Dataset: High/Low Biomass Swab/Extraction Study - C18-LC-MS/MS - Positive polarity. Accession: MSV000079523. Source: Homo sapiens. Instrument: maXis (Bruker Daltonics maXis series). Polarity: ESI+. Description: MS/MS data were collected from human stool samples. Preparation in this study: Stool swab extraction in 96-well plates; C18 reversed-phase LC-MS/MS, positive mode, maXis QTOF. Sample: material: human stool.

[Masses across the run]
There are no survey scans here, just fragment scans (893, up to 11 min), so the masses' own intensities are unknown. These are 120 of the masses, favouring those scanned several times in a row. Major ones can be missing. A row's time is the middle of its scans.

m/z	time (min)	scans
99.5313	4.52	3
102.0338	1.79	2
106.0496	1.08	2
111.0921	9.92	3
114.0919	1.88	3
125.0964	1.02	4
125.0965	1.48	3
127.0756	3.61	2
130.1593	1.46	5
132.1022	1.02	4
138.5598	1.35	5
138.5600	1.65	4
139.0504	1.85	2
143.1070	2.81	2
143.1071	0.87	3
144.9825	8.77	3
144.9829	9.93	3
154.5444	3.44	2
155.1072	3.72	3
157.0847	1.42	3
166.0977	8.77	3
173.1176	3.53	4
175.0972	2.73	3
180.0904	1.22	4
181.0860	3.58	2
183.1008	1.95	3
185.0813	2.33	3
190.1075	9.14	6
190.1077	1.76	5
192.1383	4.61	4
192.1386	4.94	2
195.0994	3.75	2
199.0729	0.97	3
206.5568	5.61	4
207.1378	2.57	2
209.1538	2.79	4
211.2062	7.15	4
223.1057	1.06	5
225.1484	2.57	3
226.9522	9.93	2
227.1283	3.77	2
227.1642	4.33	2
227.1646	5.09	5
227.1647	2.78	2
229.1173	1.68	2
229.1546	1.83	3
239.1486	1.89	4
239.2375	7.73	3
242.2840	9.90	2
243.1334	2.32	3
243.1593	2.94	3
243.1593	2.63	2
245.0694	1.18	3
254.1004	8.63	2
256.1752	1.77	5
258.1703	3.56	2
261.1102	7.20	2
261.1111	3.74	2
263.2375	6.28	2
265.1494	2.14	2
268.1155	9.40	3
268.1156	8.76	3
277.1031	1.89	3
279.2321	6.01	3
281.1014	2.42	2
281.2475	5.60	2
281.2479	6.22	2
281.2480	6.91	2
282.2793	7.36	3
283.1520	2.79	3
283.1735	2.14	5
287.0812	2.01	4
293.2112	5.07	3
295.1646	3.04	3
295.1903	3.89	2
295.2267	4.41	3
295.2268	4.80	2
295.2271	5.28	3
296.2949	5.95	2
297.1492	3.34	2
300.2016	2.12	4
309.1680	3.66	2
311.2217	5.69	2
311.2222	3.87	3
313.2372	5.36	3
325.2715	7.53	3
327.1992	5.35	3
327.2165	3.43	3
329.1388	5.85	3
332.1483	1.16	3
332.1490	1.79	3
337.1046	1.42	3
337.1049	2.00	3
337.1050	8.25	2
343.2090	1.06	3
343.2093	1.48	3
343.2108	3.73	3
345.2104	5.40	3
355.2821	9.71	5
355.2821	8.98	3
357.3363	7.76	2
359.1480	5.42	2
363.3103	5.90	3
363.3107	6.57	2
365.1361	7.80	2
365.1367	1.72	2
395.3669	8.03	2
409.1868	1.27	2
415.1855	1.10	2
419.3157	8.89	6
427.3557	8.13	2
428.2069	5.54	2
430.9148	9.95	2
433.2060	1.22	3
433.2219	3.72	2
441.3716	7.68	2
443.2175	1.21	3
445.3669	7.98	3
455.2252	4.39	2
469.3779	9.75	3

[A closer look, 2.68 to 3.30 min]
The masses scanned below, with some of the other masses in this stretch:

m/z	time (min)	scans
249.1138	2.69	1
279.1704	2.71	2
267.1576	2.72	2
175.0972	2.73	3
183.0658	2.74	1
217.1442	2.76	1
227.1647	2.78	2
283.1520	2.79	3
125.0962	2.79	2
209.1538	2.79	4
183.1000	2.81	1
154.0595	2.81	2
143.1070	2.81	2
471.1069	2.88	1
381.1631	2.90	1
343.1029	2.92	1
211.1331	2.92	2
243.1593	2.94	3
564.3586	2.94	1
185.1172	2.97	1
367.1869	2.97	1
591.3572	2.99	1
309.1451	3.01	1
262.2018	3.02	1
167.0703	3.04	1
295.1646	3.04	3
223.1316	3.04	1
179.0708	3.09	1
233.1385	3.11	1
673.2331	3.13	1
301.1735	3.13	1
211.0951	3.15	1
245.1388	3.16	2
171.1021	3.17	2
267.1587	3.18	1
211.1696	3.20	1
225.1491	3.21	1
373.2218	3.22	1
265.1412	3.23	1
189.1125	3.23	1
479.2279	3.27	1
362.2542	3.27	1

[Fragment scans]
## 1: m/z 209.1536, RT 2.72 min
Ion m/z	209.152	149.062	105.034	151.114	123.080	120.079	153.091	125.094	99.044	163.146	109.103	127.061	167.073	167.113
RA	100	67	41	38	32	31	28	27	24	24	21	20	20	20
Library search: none. No formula scored well. Neutral losses: C4H8 to 153.091. Fragments with one fitting formula: 109.103 C8H13+.

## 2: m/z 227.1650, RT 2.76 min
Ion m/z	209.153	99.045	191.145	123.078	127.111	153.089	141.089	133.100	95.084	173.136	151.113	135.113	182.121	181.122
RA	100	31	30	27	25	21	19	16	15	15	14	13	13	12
The ion is C13H23O3+. (p = 0.94).
Assigned peaks: 99.045: C5H7O2+; 127.111: C8H15O+; 133.100: C10H13+; 151.113: C10H15O+ (loss of C3H8O2); 181.122: C11H17O2+ (loss of C2H6O); 191.145: C13H19O+ (loss of 2 H2O); 209.153: C13H21O2+ (loss of H2O)

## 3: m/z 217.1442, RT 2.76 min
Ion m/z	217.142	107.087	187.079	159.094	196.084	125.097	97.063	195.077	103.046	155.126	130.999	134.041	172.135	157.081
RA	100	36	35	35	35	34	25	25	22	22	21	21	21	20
Ion formula probably C11H21O4+. Some main peaks are unassigned, so the spectrum may be mixed.

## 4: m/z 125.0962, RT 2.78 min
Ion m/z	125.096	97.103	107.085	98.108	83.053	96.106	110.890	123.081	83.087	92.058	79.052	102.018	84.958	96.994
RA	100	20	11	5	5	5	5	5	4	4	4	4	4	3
C8H13O+; most likely C8H12O as [M+H]+. No structure assigned.

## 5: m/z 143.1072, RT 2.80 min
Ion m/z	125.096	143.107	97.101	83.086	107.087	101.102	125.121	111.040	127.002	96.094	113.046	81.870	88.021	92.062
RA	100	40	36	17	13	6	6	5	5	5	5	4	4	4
The ion is C8H15O2+. This scan alone may not settle the call. (p = 0.96).
Assigned peaks: 83.086: C6H11+ (loss of C2H4O2); 97.101: C7H13+ (loss of CH2O2); 107.087: C8H11+ (loss of 2 H2O); 125.096: C8H13O+ (loss of H2O); 143.107: C8H15O2+ (precursor)
Candidates for C8H14O2 [M+H]+, with the chance of each: CCCC1CCCC(=O)O1, p=10%; gamma-Octanolactone, CCCCC1CCC(=O)O1, p=6%; 4-butyloxolan-2-one, CCCCC1COC(=O)C1, p=6%; something else, p=78%

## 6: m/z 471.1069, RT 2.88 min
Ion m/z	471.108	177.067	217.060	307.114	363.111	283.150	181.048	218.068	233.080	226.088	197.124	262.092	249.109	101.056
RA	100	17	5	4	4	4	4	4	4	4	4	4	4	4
Ion formula probably C15H31NaO9P3+. This ion alone may not settle the call. (p = 0.51).
Assigned peaks: 217.060: C7H15NaO4P+; 471.108: C15H31NaO9P3+ (precursor)

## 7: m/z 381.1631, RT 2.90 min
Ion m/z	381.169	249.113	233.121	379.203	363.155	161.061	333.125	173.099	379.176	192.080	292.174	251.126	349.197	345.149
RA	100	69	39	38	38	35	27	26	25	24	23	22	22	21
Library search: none. No formula scored well. Neutral losses: H2O to 363.155.

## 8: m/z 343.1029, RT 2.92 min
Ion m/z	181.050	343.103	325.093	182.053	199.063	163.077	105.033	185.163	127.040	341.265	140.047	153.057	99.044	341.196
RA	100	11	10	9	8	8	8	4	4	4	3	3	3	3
The ion is C15H19O9+. (p = 0.99).
Assigned peaks: 105.033: C7H5O+; 127.040: C6H7O3+; 163.077: C10H11O2+; 181.050: C9H9O4+; 325.093: C15H17O8+ (loss of H2O); 343.103: C15H19O9+ (precursor)

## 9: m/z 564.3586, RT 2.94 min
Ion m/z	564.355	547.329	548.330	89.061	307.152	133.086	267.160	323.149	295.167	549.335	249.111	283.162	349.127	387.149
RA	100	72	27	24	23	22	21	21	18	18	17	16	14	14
Ion formula probably C24H54NO13+. This scan alone may not settle the call. (p = 0.72).
Assigned peaks: 89.061: C4H9O2+; 133.086: C6H13O3+; 249.111: C14H17O4+; 267.160: C15H23O4+; 295.167: C20H23O2+; 307.152: C17H23O5+; 547.329: C24H51O13+ (loss of NH3); 564.355: C24H54NO13+ (precursor)

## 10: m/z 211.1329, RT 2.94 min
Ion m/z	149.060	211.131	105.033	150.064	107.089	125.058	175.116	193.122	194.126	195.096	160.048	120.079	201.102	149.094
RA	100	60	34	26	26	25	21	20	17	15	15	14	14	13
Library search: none. Tentative formulas, best first: C12H19O3+ 0.78. The first would be C12H18O3 as [M+H]+. Assuming C12H19O3+: assigned ions: 193.122 C12H17O2+, 149.060 C9H9O2+, 105.033 C7H5O+. Neutral losses: H2O to 193.122.

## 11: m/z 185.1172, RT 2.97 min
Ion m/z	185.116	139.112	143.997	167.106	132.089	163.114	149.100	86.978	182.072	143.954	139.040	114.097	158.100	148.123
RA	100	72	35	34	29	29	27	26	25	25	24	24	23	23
The ion is C10H17O3+. Some main peaks are unassigned, so the spectrum may be mixed.

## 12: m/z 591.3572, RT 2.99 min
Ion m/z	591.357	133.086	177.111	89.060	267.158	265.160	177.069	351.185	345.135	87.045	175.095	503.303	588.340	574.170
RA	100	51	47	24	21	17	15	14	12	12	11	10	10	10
[M+H]+ of C26H54O14, probably HO-PEG13-OH, OCCOCCOCCOCCOCCOCCOCCOCCOCCOCCOCCOCCOCCO. (p = 0.83).
Assigned peaks: 87.045: C4H7O2+; 89.060: C4H9O2+; 133.086: C6H13O3+; 175.095: C8H15O4+; 177.069: C14H9+; 177.111: C8H17O4+; 265.160: C19H21O+; 267.158: C15H23O4+; 503.303: C22H47O12+ (loss of C4H8O2); 591.357: C26H55O14+ (precursor)
Candidates for C26H54O14 [M+H]+, with the chance of each: HO-PEG13-OH, OCCOCCOCCOCCOCCOCCOCCOCCOCCOCCOCCOCCOCCO, p=83%; something else, p=17%

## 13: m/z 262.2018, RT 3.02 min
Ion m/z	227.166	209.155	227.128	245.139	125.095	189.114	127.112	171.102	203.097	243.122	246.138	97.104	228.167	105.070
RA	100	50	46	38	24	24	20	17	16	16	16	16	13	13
Ion formula probably C13H28NO4+.

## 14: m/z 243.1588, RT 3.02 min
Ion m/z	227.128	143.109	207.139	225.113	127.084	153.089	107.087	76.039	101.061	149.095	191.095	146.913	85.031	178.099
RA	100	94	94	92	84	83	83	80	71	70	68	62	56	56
Ion formula probably C13H23O4+. This scan alone may not settle the call. Some main peaks are unassigned, so the spectrum may be mixed.

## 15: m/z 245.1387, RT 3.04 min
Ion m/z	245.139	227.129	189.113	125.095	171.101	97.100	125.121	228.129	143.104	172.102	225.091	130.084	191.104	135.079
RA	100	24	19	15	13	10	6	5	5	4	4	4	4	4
Ion formula probably C12H21O5+.

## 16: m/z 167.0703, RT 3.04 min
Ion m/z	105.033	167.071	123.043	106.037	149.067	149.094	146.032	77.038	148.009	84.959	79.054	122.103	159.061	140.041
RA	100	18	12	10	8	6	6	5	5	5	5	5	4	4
C9H11O3+; most likely C9H10O3 as [M+H]+. No structure assigned. (p = 0.91).
Assigned peaks: 77.038: C6H5+ (loss of C3H6O3); 79.054: C6H7+ (loss of C3H4O3); 105.033: C7H5O+ (loss of C2H6O2); 123.043: C7H7O2+ (loss of C2H4O); 167.071: C9H11O3+ (precursor)
Candidates for C9H10O3 [M+H]+, with the chance of each: 2-Hydroxyethyl benzoate, O=C(OCCO)c1ccccc1, p=29%; something else, p=71%

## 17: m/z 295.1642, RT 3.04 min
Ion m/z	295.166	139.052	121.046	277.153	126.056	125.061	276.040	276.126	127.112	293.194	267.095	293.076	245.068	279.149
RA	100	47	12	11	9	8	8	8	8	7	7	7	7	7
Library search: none. No formula scored well. Neutral losses: H2O to 277.153. Fragments with one fitting formula: 126.056 C6H8NO2+.

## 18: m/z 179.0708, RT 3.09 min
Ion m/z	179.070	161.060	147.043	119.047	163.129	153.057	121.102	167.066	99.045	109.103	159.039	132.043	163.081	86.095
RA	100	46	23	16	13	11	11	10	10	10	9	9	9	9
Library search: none. No formula scored well. Neutral losses: H2O to 161.060.

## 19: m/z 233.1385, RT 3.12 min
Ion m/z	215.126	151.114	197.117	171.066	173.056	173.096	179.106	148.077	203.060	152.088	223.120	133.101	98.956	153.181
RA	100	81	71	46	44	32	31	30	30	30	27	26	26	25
Ion formula probably C11H21O5+. Some main peaks are unassigned, so the spectrum may be mixed.

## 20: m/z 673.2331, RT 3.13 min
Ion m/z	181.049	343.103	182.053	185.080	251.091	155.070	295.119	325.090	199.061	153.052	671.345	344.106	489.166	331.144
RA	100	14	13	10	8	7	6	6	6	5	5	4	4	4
C30H41O17+; most likely C30H40O17 as [M+H]+. No structure assigned. (p = 0.94). Class: Tannins.
Assigned peaks: 155.070: C8H11O3+; 181.049: C9H9O4+; 185.080: C9H13O4+; 199.061: C9H11O5+; 251.091: C13H15O5+; 295.119: C15H19O6+; 325.090: C15H17O8+; 343.103: C15H19O9+

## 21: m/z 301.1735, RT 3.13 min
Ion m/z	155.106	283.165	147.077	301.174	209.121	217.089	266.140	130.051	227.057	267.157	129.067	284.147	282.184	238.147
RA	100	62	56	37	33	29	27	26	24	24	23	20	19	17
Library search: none. Tentative formulas, best first: C14H25N2O5+ 0.60. The first would be C14H24N2O5 as [M+H]+. Assuming C14H25N2O5+: peaks explained: 283.165 C14H23N2O4+, 266.140 C14H20NO4+, 155.106 C9H15O2+, 147.077 C5H11N2O3+, 130.051 C5H8NO3+, 129.067 C5H9N2O2+. Neutral losses: NH3 to 284.147.

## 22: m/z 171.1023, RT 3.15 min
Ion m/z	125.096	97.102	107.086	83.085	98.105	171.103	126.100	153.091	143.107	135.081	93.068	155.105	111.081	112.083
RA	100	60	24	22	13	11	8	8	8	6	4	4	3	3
The ion is C9H15O3+. (p = 0.98).
Assigned peaks: 83.085: C6H11+ (loss of C3H4O3); 97.102: C7H13+ (loss of C2H2O3); 107.086: C8H11+ (loss of CH2O2 + H2O); 125.096: C8H13O+ (loss of CH2O2); 135.081: C9H11O+ (loss of 2 H2O); 143.107: C8H15O2+ (loss of CO); 153.091: C9H13O2+ (loss of H2O); 171.103: C9H15O3+ (precursor)

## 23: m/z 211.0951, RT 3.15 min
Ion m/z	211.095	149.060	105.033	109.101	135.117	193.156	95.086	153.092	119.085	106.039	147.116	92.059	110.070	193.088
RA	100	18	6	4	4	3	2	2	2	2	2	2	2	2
[M+H]+ of C11H14O4; best candidate, uncertain: 2-(2-Hydroxyethoxy)ethyl benzoate, O=C(OCCOCCO)c1ccccc1. (p = 0.69). Class: Benzene and substituted derivatives. This scan alone may not settle the call.
Assigned peaks: 95.086: C7H11+; 105.033: C7H5O+; 109.101: C8H13+; 119.085: C9H11+ (loss of C2H4O4); 149.060: C9H9O2+ (loss of C2H6O2); 153.092: C9H13O2+ (loss of C2H2O2); 211.095: C11H15O4+ (precursor)
Candidates for C11H14O4 [M+H]+, with the chance of each: 2-(2-Hydroxyethoxy)ethyl benzoate, O=C(OCCOCCO)c1ccccc1, p=69%; something else, p=31%

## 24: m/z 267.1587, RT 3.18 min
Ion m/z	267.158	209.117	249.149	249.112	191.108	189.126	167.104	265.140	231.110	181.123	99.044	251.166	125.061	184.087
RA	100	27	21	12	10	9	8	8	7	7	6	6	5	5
C15H23O4+; most likely C15H22O4 as [M+H]+. No structure assigned. (p = 0.82).
Assigned peaks: 99.044: C5H7O2+; 181.123: C11H17O2+ (loss of C4H6O2); 189.126: C13H17O+ (loss of C2H6O3); 191.108: C12H15O2+ (loss of C3H8O2); 209.117: C12H17O3+ (loss of C3H6O); 249.149: C15H21O3+ (loss of H2O); 267.158: C15H23O4+ (precursor)
Candidates for C15H22O4 [M+H]+, with the chance of each: CC1=COC2OC3(C)CCC4C(C)CCC1C24OO3, p=48%; isonordoperoxide, CC1CC(=O)C2=C1C(O)C1(C(C)C)CCC2(C)OO1, p=5%; CC(=O)C1=COC23OC(O)C(C)C2CCC(C)C3C1, p=4%; something else, p=43%

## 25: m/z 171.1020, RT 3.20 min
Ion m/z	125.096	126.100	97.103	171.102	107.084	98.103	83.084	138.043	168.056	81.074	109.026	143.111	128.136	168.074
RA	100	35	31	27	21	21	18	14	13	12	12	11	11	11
The ion is C9H15O3+. Some main peaks are unassigned, so the spectrum may be mixed.

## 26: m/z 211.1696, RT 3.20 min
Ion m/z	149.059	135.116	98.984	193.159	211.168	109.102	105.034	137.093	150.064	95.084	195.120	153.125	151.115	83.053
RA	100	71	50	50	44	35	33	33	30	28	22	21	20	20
Ion formula probably C13H23O2+. May be an in-source fragment. Some main peaks are unassigned, so the spectrum may be mixed.

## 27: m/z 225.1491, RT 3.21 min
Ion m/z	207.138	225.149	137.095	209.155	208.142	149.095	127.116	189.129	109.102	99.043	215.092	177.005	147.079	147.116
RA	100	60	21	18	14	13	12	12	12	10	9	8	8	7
C13H21O3+; most likely C13H20O3 as [M+H]+. No structure assigned. (p = 0.90).
Assigned peaks: 99.043: C5H7O2+; 109.102: C8H13+; 137.095: C9H13O+ (loss of C4H8O2); 147.079: C10H11O+; 147.116: C11H15+ (loss of C2H6O3); 149.095: C10H13O+ (loss of C3H8O2); 189.129: C13H17O+ (loss of 2 H2O); 207.138: C13H19O2+ (loss of H2O); 225.149: C13H21O3+ (precursor)

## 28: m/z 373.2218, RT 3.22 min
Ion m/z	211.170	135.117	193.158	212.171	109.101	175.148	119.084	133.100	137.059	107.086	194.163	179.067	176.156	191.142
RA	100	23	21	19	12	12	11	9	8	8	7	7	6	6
[M+H]+ of C19H32O7; a weak lead is CC1=C(CCC(C)OC2OC(CO)C(O)C(O)C2O)C(C)(C)CC(=O)C1 or something close to it. (p = 0.53). Class: Fatty Acyls.
Assigned peaks: 107.086: C8H11+; 109.101: C8H13+; 119.084: C9H11+; 133.100: C10H13+; 135.117: C10H15+; 137.059: C8H9O2+; 175.148: C13H19+; 191.142: C13H19O+; 193.158: C13H21O+; 211.170: C13H23O2+

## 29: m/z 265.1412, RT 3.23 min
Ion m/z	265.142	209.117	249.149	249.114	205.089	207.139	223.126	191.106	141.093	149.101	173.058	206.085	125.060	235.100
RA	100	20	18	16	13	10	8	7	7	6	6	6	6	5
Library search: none. No formula scored well.

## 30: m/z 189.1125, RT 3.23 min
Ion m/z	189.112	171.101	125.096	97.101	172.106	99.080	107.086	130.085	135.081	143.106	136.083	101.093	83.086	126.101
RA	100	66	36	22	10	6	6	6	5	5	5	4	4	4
Level 3: C9H16O4 | [M+H]+ | Azelaic acid or isomer | O=C(O)CCCCCCCC(=O)O Shorthand FA 9:1;O2. (Fatty Acyls).
Assigned peaks: 83.086: C6H11+; 97.101: C7H13+ (loss of C2H4O4); 107.086: C8H11+; 125.096: C8H13O+ (loss of CH2O2 + H2O); 135.081: C9H11O+ (loss of 3 H2O); 143.106: C8H15O2+ (loss of CH2O2); 171.101: C9H15O3+ (loss of H2O); 189.112: C9H17O4+ (precursor)

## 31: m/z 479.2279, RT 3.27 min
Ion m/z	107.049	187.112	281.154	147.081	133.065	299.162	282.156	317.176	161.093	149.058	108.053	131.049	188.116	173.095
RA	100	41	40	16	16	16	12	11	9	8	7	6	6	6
[M+H]+ of C25H34O9; a weak lead is OCC1OC(OC(CCc2ccc(O)cc2)CC(O)CCc2ccc(O)cc2)C(O)C(O)C1O or something close to it. (p = 0.51). Class: Diarylheptanoids.
Assigned peaks: 107.049: C7H7O+; 131.049: C9H7O+; 133.065: C9H9O+; 147.081: C10H11O+; 149.058: C9H9O2+; 173.095: C12H13O+; 187.112: C13H15O+; 281.154: C19H21O2+; 299.162: C19H23O3+; 317.176: C19H25O4+
Candidates for C25H34O9 [M+H]+, with the chance of each: OCC1OC(OC(CCc2ccc(O)cc2)CC(O)CCc2ccc(O)cc2)C(O)C(O)C1O, p=32%; OCC1OC(OC(CCc2ccc(O)cc2)C(O)CCCc2ccc(O)cc2)C(O)C(O)C1O, p=4%; something else, p=64%

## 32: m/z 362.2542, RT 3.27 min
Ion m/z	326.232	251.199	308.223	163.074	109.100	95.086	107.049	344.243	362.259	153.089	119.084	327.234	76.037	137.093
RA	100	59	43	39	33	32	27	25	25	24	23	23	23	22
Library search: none. Tentative formulas, best first: C18H36NO6+ 0.81. The first would be C18H35NO6 as [M+H]+. Assuming C18H36NO6+: assigned ions: 344.243 C18H34NO5+, 326.232 C18H32NO4+, 308.223 C18H30NO3+, 251.199 C16H27O2+, 163.074 C10H11O2+, 109.100 C8H13+, 107.049 C7H7O+, 95.086 C7H11+. Neutral losses: H2O to 344.243, 2 H2O to 326.232, 3 H2O to 308.223.

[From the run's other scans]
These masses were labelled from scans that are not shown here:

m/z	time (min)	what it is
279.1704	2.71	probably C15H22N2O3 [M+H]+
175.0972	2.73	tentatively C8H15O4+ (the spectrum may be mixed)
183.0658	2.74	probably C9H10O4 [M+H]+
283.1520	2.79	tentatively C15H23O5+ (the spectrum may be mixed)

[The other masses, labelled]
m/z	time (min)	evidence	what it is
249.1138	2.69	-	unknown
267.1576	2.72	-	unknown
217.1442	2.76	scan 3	tentatively C11H21O4+ (the spectrum may be mixed)
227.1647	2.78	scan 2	C13H23O3+
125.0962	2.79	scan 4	probably C8H12O [M+H]+
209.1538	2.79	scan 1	unknown
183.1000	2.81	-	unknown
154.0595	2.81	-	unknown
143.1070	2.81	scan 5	probably C8H15O2+
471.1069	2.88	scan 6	tentatively C15H31NaO9P3+
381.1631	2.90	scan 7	unknown
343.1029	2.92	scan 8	C15H19O9+
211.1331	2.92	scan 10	unknown
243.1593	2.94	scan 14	tentatively C13H23O4+ (the spectrum may be mixed)
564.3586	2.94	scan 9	tentatively C24H54NO13+
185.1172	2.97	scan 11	probably C10H17O3+ (the spectrum may be mixed)
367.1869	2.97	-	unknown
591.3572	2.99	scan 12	likely HO-PEG13-OH, C26H54O14 [M+H]+, usually a lab contaminant
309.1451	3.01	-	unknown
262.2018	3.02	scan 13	tentatively C13H28NO4+
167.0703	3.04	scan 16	probably C9H10O3 [M+H]+
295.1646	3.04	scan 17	unknown
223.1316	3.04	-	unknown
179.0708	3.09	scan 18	unknown
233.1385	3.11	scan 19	tentatively C11H21O5+ (the spectrum may be mixed)
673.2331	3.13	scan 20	probably C30H40O17 [M+H]+
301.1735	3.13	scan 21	unknown
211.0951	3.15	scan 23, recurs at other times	tentatively 2-(2-Hydroxyethoxy)ethyl benzoate, C11H14O4 [M+H]+, usually a lab contaminant (perhaps background, or a peak's tail)
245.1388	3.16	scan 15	tentatively C12H21O5+
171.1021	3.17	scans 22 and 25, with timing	probably [M+H-H2O]+ of the molecule that gives 189.1125 (tentatively Azelaic acid or an isomer)
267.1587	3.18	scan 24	probably C15H22O4 [M+H]+
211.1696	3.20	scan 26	tentatively C13H23O2+ (the spectrum may be mixed)
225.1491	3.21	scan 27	probably C13H20O3 [M+H]+
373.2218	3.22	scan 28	tentatively CC1=C(CCC(C)OC2OC(CO)C(O)C(O)C2O)C(C)(C)CC(=O)C1 or an isomer, C19H32O7 [M+H]+
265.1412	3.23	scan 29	unknown
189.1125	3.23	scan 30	tentatively Azelaic acid or an isomer, C9H16O4 [M+H]+
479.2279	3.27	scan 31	tentatively OCC1OC(OC(CCc2ccc(O)cc2)CC(O)CCc2ccc(O)cc2)C(O)C(O)C1O or an isomer, C25H34O9 [M+H]+
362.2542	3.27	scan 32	unknown

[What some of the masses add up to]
- At 3.23 min, 2 masses probably come from one molecule, tentatively Azelaic acid or an isomer (C9H16O4): 189.1125 [M+H]+ and 171.1021 [M+H-H2O]+.